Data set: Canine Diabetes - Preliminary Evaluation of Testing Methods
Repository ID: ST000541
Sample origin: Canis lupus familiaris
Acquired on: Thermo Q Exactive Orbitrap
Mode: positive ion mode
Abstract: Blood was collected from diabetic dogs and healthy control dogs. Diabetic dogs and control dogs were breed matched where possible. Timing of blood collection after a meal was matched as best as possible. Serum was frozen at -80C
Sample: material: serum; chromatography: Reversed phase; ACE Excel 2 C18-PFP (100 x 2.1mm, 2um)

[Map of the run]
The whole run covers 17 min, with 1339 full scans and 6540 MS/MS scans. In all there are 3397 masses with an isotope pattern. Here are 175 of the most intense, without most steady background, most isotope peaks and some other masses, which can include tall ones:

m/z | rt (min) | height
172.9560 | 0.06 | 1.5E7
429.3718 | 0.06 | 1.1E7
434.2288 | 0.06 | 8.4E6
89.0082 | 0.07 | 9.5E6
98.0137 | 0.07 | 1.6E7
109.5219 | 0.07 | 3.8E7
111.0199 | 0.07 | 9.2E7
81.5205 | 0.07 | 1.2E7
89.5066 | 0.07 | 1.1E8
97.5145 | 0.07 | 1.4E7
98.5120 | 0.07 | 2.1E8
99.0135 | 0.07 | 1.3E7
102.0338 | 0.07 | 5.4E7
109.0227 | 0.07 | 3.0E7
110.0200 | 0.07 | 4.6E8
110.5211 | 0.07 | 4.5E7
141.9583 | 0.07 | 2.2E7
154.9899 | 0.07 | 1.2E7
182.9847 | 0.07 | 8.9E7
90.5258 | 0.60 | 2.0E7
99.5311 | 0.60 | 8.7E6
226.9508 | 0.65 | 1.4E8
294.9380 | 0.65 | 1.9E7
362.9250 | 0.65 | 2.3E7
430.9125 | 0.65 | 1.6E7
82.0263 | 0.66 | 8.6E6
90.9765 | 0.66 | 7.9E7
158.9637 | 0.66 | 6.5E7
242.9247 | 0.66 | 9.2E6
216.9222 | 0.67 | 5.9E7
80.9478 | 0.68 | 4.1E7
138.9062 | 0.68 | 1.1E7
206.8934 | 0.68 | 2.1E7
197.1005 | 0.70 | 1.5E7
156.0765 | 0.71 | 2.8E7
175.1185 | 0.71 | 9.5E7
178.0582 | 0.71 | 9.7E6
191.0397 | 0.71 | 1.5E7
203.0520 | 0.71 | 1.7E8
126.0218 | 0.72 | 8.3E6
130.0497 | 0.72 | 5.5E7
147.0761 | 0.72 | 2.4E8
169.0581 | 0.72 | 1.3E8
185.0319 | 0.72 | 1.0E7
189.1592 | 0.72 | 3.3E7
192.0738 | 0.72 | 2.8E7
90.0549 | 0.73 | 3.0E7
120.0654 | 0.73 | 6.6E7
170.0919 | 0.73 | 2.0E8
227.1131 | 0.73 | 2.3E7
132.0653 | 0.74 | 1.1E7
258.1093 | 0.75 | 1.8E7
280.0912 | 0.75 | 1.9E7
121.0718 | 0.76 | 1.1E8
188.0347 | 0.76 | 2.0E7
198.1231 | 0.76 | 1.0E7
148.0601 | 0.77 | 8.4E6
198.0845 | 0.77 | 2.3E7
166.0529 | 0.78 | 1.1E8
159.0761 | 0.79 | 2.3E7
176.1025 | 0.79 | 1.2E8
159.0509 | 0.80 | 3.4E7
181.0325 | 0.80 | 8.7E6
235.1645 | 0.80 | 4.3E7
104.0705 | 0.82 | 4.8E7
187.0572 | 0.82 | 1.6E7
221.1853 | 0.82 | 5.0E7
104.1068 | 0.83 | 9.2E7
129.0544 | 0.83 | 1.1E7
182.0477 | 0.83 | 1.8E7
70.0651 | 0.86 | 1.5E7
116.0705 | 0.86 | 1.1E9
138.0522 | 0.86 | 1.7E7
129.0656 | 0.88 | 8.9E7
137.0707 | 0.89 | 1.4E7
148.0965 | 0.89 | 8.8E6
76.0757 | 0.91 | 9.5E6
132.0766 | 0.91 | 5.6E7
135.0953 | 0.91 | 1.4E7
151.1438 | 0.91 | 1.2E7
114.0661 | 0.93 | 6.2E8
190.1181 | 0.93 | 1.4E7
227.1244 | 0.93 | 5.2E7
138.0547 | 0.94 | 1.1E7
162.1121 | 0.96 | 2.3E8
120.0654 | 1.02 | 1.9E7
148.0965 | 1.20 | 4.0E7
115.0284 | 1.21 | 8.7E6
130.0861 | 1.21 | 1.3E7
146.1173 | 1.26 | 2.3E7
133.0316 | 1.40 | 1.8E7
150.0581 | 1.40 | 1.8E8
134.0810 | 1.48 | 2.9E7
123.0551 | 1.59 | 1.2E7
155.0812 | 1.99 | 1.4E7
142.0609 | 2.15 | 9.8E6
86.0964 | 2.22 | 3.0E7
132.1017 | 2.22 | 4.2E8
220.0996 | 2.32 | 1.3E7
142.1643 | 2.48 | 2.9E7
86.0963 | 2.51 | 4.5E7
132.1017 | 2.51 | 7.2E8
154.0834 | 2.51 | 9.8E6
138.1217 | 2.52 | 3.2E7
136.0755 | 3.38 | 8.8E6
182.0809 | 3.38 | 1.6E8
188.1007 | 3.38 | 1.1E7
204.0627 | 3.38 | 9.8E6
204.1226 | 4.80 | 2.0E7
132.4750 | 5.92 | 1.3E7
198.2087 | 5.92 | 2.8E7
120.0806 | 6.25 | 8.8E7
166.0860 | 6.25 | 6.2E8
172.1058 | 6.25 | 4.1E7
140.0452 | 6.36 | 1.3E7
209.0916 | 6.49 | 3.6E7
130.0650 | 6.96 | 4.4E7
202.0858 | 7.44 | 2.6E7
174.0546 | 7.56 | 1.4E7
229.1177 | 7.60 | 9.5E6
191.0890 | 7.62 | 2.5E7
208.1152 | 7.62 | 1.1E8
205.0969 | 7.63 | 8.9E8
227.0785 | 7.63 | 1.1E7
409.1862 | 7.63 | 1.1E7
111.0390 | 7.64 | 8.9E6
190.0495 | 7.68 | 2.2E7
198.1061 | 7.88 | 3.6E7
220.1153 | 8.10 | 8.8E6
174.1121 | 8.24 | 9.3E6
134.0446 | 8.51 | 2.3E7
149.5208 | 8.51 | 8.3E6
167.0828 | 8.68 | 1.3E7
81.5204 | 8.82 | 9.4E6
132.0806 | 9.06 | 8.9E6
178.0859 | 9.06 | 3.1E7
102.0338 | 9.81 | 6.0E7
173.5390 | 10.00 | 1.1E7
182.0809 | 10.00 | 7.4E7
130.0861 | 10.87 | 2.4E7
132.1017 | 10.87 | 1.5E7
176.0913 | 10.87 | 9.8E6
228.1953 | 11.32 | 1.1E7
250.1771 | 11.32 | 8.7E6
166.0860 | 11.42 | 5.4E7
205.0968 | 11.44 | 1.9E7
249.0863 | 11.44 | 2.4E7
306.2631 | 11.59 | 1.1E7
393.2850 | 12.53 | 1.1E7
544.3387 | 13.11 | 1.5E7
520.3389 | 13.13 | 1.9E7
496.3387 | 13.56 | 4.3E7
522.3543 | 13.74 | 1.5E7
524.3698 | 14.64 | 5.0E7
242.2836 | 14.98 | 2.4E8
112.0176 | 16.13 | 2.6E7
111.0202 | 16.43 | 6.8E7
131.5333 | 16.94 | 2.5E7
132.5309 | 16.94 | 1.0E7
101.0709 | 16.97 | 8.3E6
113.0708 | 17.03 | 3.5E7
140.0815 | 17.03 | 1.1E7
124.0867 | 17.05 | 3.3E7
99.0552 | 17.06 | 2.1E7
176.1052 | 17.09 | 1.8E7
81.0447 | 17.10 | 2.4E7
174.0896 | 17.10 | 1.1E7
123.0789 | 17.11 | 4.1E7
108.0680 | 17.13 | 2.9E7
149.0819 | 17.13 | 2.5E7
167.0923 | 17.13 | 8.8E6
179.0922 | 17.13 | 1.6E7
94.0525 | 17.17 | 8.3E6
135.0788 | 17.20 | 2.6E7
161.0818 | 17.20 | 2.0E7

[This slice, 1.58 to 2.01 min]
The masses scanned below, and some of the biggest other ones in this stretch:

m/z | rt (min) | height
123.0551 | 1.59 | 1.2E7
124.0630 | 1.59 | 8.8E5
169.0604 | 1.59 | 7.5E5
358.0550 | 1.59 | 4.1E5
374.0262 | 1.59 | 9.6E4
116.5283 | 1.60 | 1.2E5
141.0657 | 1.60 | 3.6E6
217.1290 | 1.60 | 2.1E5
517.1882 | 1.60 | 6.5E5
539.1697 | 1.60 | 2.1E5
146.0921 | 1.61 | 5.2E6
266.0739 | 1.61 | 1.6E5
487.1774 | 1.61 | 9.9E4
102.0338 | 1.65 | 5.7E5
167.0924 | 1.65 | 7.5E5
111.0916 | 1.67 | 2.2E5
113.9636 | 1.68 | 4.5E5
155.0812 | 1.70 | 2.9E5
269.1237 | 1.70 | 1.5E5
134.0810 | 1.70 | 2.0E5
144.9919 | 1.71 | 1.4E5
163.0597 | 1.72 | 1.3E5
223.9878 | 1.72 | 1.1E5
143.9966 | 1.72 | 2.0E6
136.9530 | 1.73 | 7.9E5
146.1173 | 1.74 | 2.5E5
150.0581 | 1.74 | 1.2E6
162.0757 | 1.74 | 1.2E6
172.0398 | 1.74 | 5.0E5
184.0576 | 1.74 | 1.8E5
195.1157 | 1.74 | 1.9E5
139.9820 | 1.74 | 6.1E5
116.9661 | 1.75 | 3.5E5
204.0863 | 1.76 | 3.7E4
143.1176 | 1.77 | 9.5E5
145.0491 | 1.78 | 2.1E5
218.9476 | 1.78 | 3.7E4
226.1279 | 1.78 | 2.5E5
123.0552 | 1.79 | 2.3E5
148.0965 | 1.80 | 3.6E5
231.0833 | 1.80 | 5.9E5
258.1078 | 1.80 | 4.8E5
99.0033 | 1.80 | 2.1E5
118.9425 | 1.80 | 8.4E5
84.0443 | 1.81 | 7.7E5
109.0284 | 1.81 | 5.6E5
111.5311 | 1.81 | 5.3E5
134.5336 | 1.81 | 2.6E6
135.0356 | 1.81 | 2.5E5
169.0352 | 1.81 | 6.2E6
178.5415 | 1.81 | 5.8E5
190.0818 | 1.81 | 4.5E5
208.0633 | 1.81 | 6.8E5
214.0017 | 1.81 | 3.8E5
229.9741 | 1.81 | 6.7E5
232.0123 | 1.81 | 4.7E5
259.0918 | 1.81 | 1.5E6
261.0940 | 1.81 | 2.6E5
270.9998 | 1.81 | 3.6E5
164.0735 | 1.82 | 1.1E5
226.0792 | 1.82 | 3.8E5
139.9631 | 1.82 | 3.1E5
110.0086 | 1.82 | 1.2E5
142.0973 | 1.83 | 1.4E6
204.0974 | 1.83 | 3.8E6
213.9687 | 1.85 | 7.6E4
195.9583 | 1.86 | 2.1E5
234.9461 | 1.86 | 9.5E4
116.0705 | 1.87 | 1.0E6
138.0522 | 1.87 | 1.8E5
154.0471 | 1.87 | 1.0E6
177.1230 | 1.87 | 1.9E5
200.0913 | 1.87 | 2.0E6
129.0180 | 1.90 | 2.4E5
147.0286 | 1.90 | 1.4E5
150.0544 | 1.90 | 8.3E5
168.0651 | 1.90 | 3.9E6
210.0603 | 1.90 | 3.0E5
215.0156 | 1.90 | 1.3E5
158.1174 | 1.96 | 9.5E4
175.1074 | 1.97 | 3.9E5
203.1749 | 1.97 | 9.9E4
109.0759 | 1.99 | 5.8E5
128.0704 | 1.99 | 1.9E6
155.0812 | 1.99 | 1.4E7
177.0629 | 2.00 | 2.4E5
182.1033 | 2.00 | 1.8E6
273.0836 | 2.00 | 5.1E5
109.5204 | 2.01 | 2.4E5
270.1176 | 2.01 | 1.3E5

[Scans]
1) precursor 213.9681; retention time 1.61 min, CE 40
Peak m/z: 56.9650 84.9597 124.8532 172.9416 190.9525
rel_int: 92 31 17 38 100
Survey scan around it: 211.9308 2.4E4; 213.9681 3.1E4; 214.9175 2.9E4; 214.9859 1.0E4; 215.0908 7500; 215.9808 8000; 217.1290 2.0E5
Likely inorganic or metal-containing ion. (p = 0.80)

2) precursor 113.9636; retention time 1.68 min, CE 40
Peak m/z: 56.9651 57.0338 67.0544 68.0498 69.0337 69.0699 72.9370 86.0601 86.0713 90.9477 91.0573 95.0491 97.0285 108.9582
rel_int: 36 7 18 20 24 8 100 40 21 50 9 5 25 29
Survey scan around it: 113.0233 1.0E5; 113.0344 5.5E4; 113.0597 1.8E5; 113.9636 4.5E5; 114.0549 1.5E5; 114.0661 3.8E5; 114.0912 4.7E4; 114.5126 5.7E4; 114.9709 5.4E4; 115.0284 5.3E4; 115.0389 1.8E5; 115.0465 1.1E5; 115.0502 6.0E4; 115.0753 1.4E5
Reads as iron adduct ion (FeC2H4NO+). (p = 0.97) The spectrum may be mixed.

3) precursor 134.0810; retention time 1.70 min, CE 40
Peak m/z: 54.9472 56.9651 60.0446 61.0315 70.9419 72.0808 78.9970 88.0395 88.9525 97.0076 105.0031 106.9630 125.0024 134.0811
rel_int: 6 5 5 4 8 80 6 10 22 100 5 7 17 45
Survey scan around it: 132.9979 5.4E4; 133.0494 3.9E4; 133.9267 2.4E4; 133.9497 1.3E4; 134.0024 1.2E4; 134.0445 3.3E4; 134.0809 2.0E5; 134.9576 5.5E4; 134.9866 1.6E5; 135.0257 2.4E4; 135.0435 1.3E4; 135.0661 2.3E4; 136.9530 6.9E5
Tentative composition C5H12NO3+. Some main peaks are unassigned, so the spectrum may be mixed.

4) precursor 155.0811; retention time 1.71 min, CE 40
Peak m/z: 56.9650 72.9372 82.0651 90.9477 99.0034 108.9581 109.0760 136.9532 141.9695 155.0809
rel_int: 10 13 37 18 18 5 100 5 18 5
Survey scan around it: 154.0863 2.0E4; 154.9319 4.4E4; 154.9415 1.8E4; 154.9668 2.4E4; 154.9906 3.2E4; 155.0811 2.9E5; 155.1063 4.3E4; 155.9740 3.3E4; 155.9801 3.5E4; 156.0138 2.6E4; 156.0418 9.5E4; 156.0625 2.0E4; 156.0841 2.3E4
Ion C7H11N2O2+, likely [M+H]+ of C7H10N2O2; structure open. (p = 0.84).
Peak assignments:
- 82.0651 C5H8N+ loss of C2H3NO2
- 109.0760 C6H9N2+ loss of CH2O2
- 155.0809 C7H11N2O2+ precursor

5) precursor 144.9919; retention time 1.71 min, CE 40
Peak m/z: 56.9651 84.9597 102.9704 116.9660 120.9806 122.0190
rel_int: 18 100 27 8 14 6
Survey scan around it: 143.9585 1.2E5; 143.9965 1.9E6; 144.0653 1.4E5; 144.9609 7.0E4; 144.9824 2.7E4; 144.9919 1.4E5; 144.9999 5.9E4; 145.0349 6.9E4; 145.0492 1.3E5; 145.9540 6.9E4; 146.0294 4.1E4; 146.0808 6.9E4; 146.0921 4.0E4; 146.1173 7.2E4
Likely inorganic or metal-containing ion. (p = 0.80) The spectrum may be mixed.

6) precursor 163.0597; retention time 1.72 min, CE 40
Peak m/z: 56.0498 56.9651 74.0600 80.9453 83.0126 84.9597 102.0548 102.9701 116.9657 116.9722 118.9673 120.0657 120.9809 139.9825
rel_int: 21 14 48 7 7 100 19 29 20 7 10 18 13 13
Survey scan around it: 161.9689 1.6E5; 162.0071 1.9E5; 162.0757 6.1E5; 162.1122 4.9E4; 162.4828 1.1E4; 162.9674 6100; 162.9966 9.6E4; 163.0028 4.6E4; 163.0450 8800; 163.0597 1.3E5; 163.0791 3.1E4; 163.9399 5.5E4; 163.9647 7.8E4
Tentative composition C6H11O5+. Some main peaks are unassigned, so the spectrum may be mixed. The spectrum may be mixed.

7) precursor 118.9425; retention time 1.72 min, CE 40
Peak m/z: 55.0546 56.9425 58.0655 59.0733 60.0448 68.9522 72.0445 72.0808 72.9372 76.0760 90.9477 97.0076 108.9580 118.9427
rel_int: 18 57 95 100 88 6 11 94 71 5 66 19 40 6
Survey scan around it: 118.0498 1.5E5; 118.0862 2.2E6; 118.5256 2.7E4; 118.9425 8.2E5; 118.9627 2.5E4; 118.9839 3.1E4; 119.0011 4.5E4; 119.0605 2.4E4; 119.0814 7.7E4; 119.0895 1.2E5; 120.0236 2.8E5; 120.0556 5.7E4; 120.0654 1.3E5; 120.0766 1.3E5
Reads as iron adduct ion (FeCH3O3+). A better scan would help confirm this. (p = 0.95)

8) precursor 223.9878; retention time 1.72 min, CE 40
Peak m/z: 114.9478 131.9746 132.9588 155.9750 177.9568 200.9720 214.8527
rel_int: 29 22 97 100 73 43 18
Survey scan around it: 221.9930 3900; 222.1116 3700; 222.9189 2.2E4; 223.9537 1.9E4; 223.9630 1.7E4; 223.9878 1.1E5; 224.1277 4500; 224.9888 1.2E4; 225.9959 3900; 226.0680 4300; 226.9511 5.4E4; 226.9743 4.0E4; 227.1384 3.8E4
Likely inorganic or metal-containing ion. (p = 0.80)

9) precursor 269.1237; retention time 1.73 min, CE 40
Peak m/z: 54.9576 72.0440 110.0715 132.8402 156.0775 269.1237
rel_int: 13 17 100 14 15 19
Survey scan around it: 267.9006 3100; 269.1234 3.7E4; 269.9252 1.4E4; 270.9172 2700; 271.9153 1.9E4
Tentatively N-Acetyl-L-carnosine, CC(=O)NCCC(=O)NC(Cc1cnc[nH]1)C(=O)O (C11H16N4O4, [M+H]+). (p = 0.58). Class: Carboxylic acids and derivatives.
Peak assignments:
- 72.0440 C3H6NO+
- 110.0715 C5H8N3+
- 156.0775 C6H10N3O2+
- 269.1237 C11H17N4O4+ precursor
Possible structures for C11H16N4O4 [M+H]+ (probability):
- N-Acetyl-L-carnosine, CC(=O)NCCC(=O)NC(Cc1cnc[nH]1)C(=O)O, p=0.58
- Hydroxyprolyl-Histidine, O=C(O)C(Cc1cnc[nH]1)NC(=O)C1CC(O)CN1, p=0.06
- other, p=0.36

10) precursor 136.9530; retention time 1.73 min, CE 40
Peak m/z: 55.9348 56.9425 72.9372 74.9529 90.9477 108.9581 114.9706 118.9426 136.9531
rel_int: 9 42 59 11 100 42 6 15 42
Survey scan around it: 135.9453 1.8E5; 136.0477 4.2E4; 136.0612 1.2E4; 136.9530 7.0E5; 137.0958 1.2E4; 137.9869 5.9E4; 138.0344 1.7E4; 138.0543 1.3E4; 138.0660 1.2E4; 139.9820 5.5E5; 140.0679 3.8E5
Likely inorganic or metal-containing ion. (p = 0.80)

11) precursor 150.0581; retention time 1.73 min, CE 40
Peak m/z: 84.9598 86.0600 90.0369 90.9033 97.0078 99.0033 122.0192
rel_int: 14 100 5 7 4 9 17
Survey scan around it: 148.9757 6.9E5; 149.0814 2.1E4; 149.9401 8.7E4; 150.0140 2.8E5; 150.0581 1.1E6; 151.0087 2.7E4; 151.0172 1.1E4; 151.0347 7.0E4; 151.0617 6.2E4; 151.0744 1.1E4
Ion C5H12NO2S+, likely [M+H]+ of C5H11NO2S; structure open. (p = 0.85).
Peak assignments:
- 86.0600 C4H8NO+ loss of CH4OS
- 90.0369 C3H8NS+ loss of C2H4O2

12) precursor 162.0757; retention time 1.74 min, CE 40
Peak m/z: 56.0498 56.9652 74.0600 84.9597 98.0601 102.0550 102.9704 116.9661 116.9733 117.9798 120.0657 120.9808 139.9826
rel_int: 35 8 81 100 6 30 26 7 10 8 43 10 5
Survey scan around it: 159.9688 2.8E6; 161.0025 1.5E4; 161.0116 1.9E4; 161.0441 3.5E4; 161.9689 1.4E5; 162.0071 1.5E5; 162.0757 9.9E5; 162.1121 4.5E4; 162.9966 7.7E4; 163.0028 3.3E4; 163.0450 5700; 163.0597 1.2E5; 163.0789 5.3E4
Ion C6H12NO4+, likely [M+H]+ of C6H11NO4; structure open. (p = 0.99).
Peak assignments:
- 56.0498 C3H6N+
- 74.0600 C3H8NO+ loss of C3H4O3
- 98.0601 C5H8NO+ loss of CH2O2 + H2O
- 102.0550 C4H8NO2+ loss of C2H4O2
- 120.0657 C4H10NO3+ loss of C2H2O
Possible structures for C6H11NO4 [M+H]+ (probability):
- N-acetyl-threonine, CC(=O)NC(C(=O)O)C(C)O, p=0.11
- other, p=0.89

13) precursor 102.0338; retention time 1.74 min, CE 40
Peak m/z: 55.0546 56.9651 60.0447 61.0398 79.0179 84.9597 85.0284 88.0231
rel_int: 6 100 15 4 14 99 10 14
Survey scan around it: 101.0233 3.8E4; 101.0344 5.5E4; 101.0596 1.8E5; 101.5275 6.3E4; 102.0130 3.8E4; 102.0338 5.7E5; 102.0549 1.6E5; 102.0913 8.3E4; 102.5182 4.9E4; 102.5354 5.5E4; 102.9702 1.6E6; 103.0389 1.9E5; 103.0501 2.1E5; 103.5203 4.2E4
Not annotated.

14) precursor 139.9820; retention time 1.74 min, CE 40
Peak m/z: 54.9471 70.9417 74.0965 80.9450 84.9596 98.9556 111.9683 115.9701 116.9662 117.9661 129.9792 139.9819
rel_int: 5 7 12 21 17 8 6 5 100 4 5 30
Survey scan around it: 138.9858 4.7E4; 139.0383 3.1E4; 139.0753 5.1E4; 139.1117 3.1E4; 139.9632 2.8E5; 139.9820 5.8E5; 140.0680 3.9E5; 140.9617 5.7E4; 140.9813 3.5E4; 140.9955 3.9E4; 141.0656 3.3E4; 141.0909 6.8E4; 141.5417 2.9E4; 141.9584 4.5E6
Likely inorganic or metal-containing ion. (p = 0.80) The spectrum may be mixed.

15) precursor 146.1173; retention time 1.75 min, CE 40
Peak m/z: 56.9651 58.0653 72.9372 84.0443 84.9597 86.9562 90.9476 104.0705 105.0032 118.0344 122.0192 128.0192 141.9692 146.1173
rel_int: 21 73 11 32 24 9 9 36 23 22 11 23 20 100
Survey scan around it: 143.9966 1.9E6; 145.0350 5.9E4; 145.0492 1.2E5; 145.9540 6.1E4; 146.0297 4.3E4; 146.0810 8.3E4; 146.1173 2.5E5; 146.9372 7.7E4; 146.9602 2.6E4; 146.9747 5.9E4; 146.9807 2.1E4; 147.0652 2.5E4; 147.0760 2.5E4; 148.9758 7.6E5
The ion is C7H16NO2+.

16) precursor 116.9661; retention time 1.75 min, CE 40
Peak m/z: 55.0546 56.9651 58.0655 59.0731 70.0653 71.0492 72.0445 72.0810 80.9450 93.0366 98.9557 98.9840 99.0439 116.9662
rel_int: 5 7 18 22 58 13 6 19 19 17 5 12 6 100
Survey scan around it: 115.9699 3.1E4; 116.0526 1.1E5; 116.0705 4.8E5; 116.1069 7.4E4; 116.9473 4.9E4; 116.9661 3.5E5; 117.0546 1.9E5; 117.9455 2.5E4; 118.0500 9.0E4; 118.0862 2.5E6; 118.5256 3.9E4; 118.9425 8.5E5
Precursor loses 2 H2O to 80.9450. The spectrum may be mixed.

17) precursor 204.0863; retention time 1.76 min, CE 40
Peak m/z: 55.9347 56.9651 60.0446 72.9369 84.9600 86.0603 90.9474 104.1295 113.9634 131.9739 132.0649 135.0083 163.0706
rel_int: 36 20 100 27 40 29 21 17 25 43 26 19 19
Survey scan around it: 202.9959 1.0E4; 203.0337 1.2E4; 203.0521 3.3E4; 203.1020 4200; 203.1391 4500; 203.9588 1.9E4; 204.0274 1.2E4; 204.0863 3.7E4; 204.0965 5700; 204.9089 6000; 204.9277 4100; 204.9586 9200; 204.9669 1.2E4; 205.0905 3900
Tentative composition C8H14NO5+. Some main peaks are unassigned, so the spectrum may be mixed.

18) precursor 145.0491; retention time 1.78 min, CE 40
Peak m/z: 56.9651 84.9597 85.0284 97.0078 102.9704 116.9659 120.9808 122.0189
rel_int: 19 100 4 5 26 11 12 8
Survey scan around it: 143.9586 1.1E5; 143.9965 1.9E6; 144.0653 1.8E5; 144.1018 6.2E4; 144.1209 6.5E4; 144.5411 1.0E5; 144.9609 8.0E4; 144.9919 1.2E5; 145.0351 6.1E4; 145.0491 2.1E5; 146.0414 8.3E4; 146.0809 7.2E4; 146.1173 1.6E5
Tentative composition C6H9O4+. Some main peaks are unassigned, so the spectrum may be mixed. The spectrum may be mixed.

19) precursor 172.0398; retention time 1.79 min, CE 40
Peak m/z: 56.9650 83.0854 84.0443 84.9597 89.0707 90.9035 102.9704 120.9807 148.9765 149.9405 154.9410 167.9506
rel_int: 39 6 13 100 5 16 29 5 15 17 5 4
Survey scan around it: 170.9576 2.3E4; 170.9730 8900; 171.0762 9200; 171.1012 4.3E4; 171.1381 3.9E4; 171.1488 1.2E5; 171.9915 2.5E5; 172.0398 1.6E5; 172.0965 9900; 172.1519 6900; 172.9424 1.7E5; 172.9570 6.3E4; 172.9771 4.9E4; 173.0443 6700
Appears at about the same time as scan 11, and the two masses fit one molecule, C5H11NO2S, as [M+H]+ there and [M+Na]+ here. The ion is then C5H11NNaO2S+.
Peak assignments:
- 84.0443 C4H6NO+

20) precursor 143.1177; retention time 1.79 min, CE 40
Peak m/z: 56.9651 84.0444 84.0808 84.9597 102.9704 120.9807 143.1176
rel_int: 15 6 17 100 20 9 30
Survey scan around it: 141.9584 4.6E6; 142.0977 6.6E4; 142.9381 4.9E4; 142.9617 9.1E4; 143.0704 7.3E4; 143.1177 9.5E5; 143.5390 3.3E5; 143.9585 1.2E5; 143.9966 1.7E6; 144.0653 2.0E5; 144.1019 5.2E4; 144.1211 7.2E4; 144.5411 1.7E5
Tentative composition C7H15N2O+. The call may need more than this one scan. Some main peaks are unassigned, so the spectrum may be mixed.

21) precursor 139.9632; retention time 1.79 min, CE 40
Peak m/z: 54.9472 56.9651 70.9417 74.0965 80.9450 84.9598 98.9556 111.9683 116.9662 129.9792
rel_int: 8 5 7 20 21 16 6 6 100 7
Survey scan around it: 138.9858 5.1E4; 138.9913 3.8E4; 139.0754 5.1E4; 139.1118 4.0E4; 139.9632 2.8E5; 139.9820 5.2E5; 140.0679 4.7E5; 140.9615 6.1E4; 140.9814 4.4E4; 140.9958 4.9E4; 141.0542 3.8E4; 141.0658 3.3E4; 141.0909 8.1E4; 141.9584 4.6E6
Likely inorganic or metal-containing ion. (p = 0.80) The spectrum may be mixed.

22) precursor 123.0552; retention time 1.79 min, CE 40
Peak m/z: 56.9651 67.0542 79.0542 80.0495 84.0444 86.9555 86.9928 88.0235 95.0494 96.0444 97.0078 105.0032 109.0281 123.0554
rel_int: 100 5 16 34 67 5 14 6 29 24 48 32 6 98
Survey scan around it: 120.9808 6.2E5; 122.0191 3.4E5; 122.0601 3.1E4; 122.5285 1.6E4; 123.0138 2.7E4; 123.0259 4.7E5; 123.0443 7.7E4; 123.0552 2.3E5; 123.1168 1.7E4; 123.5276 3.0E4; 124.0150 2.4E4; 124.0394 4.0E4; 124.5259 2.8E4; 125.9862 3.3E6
The ion is C6H7N2O+. A better scan would help confirm this. The spectrum may be mixed.

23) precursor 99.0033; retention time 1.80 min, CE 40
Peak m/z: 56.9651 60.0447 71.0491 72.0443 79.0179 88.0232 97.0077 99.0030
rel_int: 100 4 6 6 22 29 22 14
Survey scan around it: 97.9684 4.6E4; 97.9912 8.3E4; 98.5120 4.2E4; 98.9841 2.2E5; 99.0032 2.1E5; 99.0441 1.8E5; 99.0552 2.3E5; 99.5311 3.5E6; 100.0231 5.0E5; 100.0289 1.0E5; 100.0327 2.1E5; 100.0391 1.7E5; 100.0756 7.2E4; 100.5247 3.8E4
Not annotated. The spectrum may be mixed.

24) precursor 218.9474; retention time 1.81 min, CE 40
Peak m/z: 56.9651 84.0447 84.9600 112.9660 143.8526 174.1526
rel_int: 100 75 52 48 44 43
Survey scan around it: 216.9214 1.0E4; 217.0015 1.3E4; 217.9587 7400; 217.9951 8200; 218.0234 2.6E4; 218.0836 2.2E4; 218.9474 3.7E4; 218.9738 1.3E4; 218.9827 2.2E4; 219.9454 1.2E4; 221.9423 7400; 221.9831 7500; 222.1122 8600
Likely inorganic or metal-containing ion. (p = 0.65)

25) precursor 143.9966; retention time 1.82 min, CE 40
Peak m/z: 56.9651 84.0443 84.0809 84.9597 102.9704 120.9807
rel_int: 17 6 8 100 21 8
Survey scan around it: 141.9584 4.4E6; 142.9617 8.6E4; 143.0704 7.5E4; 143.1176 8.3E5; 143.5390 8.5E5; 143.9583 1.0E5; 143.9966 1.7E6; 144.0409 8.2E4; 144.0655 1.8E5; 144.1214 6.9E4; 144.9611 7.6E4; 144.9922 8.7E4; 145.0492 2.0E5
Likely inorganic or metal-containing ion. (p = 0.80)

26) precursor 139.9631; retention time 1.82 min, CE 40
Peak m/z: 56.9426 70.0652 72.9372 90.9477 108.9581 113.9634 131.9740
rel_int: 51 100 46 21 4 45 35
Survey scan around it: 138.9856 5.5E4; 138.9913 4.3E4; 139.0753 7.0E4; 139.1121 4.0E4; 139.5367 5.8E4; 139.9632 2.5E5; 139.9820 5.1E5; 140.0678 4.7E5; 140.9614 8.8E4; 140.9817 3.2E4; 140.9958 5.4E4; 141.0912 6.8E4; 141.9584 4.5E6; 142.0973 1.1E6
Likely inorganic or metal-containing ion. (p = 0.65) The spectrum may be mixed.

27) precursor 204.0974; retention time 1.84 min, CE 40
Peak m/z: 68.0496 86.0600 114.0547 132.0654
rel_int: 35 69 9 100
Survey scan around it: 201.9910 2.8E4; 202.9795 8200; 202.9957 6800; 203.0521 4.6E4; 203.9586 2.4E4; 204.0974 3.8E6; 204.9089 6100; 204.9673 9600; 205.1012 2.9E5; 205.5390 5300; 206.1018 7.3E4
The ion is C7H14N3O4+. (p = 0.97).
Peak assignments:
- 68.0496 C4H6N+
- 86.0600 C4H8NO+
- 114.0547 C5H8NO2+ loss of C2H6N2O2
- 132.0654 C5H10NO3+ loss of C2H4N2O

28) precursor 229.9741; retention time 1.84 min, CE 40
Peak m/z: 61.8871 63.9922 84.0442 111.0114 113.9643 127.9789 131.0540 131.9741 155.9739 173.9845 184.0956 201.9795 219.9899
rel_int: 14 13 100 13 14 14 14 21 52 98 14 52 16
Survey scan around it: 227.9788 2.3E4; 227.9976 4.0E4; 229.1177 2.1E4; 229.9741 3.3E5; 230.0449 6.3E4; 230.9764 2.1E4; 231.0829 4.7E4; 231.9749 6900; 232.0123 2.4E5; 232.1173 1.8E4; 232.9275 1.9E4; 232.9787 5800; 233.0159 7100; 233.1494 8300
Likely inorganic or metal-containing ion. (p = 0.80)

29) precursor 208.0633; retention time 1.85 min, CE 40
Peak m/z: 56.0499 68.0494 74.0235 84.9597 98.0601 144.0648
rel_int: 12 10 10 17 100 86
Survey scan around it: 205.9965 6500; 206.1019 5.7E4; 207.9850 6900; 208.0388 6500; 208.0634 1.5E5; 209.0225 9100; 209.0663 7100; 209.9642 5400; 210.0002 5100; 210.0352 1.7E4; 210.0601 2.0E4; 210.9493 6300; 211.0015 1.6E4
Ion C7H14NO4S+, likely [M+H]+ of C7H13NO4S; structure open. (p = 0.94).
Peak assignments:
- 56.0499 C3H6N+
- 68.0494 C4H6N+
- 74.0235 C2H4NO2+
- 98.0601 C5H8NO+
- 144.0648 C6H10NO3+ loss of CH4OS
Possible structures for C7H13NO4S [M+H]+ (probability):
- N-Acetylmethionine sulfoxide, CC(=O)NC(CCS(C)=O)C(=O)O, p=0.43
- other, p=0.57

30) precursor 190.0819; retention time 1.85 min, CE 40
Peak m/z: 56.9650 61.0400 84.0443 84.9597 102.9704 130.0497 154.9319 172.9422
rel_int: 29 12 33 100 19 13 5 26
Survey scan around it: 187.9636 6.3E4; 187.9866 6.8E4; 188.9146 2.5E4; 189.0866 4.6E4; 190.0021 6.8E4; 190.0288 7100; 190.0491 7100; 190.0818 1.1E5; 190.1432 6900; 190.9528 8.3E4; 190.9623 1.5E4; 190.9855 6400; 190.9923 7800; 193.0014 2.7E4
Precursor loses C5H7NO3 to 61.0400.

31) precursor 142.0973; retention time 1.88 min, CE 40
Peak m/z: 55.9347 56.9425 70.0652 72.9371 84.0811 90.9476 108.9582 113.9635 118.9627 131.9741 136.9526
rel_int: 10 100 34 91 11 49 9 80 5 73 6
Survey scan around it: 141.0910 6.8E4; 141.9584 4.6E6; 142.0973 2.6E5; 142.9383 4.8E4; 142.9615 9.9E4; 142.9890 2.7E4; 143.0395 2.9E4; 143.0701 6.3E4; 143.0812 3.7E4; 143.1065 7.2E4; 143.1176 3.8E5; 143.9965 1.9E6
Ion C6H12N3O+, likely [M+H]+ of C6H11N3O; structure open. Some main peaks are unassigned, so the spectrum may be mixed. The spectrum may be mixed.

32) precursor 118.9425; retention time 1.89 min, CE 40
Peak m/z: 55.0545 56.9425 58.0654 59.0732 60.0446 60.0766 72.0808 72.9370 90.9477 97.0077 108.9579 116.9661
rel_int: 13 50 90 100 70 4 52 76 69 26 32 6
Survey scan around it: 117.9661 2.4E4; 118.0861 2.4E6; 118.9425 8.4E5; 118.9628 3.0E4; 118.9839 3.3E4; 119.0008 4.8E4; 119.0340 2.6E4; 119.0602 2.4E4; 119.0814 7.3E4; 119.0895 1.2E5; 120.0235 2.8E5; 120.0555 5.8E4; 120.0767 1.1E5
Reads as iron adduct ion (FeCH3O3+). (p = 0.97)

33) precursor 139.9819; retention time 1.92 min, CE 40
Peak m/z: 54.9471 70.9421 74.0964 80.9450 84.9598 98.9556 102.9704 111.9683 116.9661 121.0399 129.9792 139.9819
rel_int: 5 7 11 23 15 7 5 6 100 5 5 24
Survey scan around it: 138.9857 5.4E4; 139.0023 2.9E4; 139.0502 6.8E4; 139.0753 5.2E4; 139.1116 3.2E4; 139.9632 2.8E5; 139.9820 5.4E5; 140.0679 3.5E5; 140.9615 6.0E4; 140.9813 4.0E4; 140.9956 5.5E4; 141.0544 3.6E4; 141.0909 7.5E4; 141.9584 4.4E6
Likely inorganic or metal-containing ion. (p = 0.80) The spectrum may be mixed.

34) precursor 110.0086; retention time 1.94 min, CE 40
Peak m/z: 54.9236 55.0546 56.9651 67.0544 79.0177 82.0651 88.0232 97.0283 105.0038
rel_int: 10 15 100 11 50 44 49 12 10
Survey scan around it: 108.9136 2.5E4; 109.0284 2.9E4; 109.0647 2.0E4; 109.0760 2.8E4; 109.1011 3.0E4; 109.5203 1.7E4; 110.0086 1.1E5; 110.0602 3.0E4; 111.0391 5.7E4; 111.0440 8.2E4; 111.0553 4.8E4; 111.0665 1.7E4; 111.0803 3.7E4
No confident match or formula.

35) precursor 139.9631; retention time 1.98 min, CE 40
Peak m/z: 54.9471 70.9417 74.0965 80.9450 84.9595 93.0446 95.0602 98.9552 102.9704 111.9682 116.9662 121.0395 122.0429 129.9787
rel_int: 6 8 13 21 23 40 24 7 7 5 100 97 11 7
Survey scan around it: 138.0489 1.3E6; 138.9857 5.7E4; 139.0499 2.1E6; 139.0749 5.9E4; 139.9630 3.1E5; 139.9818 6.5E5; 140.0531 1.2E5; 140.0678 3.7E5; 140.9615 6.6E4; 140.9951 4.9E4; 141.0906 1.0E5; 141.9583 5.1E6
Likely inorganic or metal-containing ion. A better scan would help confirm this. (p = 0.78) The spectrum may be mixed.

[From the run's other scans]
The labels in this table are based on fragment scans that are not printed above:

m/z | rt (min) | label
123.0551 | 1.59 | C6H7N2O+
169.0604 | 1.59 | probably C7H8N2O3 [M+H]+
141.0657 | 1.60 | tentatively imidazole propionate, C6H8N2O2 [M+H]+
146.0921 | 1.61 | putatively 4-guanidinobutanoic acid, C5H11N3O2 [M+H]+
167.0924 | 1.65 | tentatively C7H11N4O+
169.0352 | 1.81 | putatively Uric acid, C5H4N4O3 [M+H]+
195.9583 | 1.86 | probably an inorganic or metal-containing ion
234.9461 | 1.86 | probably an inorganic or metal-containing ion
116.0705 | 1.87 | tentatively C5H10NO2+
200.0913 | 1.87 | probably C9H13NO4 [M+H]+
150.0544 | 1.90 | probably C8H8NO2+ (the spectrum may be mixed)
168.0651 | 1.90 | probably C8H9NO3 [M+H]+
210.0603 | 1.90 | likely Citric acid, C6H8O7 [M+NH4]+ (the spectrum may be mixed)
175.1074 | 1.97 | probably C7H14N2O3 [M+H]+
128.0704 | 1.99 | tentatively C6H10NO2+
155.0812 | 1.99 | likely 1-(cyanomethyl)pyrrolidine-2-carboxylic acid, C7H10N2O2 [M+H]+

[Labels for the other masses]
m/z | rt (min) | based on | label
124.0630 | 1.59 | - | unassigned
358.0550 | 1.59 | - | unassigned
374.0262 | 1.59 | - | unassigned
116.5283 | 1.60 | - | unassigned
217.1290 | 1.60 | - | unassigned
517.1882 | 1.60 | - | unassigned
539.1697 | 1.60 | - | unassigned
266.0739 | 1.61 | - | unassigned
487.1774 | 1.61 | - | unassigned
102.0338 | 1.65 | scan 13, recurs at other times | unassigned (perhaps background, or a peak's tail)
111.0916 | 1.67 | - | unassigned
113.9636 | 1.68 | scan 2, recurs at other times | probably an iron adduct ion (perhaps background, or a peak's tail)
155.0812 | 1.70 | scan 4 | probably C7H10N2O2 [M+H]+
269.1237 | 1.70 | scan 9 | tentatively N-Acetyl-L-carnosine, C11H16N4O4 [M+H]+
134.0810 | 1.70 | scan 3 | tentatively C5H12NO3+ (the spectrum may be mixed)
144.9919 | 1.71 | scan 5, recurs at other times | probably an inorganic or metal-containing ion (perhaps background, or a peak's tail)
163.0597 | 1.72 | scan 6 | tentatively C6H11O5+ (the spectrum may be mixed)
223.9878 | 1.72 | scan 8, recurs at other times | probably an inorganic or metal-containing ion (perhaps background, or a peak's tail)
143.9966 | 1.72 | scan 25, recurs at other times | probably an inorganic or metal-containing ion (perhaps background, or a peak's tail)
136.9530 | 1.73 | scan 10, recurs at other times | probably an inorganic or metal-containing ion (perhaps background, or a peak's tail)
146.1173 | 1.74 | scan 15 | probably C7H16NO2+
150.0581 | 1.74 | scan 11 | probably C5H11NO2S [M+H]+
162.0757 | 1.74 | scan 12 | probably C6H11NO4 [M+H]+
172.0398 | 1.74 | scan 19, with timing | probably [M+Na]+ of the molecule that gives 150.0581 (C5H11NO2S)
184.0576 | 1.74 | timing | probably [M+Na]+ of the molecule that gives 162.0757 (C6H11NO4)
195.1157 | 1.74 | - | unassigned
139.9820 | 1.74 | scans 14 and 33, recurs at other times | probably an inorganic or metal-containing ion (perhaps background, or a peak's tail)
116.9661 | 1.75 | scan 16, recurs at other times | unassigned (perhaps background, or a peak's tail)
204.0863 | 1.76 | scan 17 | tentatively C8H14NO5+ (the spectrum may be mixed)
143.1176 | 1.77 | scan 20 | tentatively C7H15N2O+ (the spectrum may be mixed)
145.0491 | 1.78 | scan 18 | tentatively C6H9O4+ (the spectrum may be mixed)
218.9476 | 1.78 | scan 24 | probably an inorganic or metal-containing ion
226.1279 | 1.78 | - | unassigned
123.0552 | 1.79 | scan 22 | probably C6H7N2O+ (the spectrum may be mixed)
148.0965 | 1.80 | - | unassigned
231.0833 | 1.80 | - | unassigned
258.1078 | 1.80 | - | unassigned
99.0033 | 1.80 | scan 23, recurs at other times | unassigned (perhaps background, or a peak's tail)
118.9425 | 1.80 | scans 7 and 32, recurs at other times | probably an iron adduct ion (perhaps background, or a peak's tail)
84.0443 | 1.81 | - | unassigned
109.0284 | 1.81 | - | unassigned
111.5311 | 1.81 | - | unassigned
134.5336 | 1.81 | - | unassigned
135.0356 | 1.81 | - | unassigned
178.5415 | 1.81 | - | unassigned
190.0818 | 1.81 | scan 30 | unassigned
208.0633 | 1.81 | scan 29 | probably C7H13NO4S [M+H]+
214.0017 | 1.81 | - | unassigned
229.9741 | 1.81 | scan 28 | probably an inorganic or metal-containing ion
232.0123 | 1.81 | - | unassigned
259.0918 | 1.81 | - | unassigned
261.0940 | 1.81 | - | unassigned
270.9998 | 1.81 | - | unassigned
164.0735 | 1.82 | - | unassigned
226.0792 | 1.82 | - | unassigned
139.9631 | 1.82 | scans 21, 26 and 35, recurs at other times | probably an inorganic or metal-containing ion (perhaps background, or a peak's tail)
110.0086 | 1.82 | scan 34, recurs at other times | unassigned (perhaps background, or a peak's tail)
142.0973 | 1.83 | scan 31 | probably C6H11N3O [M+H]+ (the spectrum may be mixed)
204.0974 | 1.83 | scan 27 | C7H14N3O4+
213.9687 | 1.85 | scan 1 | probably an inorganic or metal-containing ion
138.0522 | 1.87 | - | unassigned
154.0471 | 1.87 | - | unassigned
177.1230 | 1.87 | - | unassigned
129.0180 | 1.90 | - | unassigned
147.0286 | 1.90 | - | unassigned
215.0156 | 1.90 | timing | probably [M+Na]+ of the molecule that gives 210.0603 (likely Citric acid)
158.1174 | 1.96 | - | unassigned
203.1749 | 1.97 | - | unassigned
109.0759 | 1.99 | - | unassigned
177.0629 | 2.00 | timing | probably [M+Na]+ of the molecule that gives 155.0812 (likely 1-(cyanomethyl)pyrrolidine-2-carboxylic acid)
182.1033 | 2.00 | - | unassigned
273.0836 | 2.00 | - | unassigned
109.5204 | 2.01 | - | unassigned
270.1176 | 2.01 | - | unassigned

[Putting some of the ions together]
- At 1.74 min, 2 masses probably come from one molecule, C5H11NO2S: 150.0581 [M+H]+ and 172.0398 [M+Na]+.
- At 1.74 min, 2 masses probably come from one molecule, C6H11NO4: 162.0757 [M+H]+ and 184.0576 [M+Na]+.
- At 1.90 min, 2 masses probably come from one molecule, likely Citric acid (C6H8O7): 210.0603 [M+NH4]+ and 215.0156 [M+Na]+.
- At 1.99 min, 2 masses probably come from one molecule, likely 1-(cyanomethyl)pyrrolidine-2-carboxylic acid (C7H10N2O2): 155.0812 [M+H]+ and 177.0629 [M+Na]+.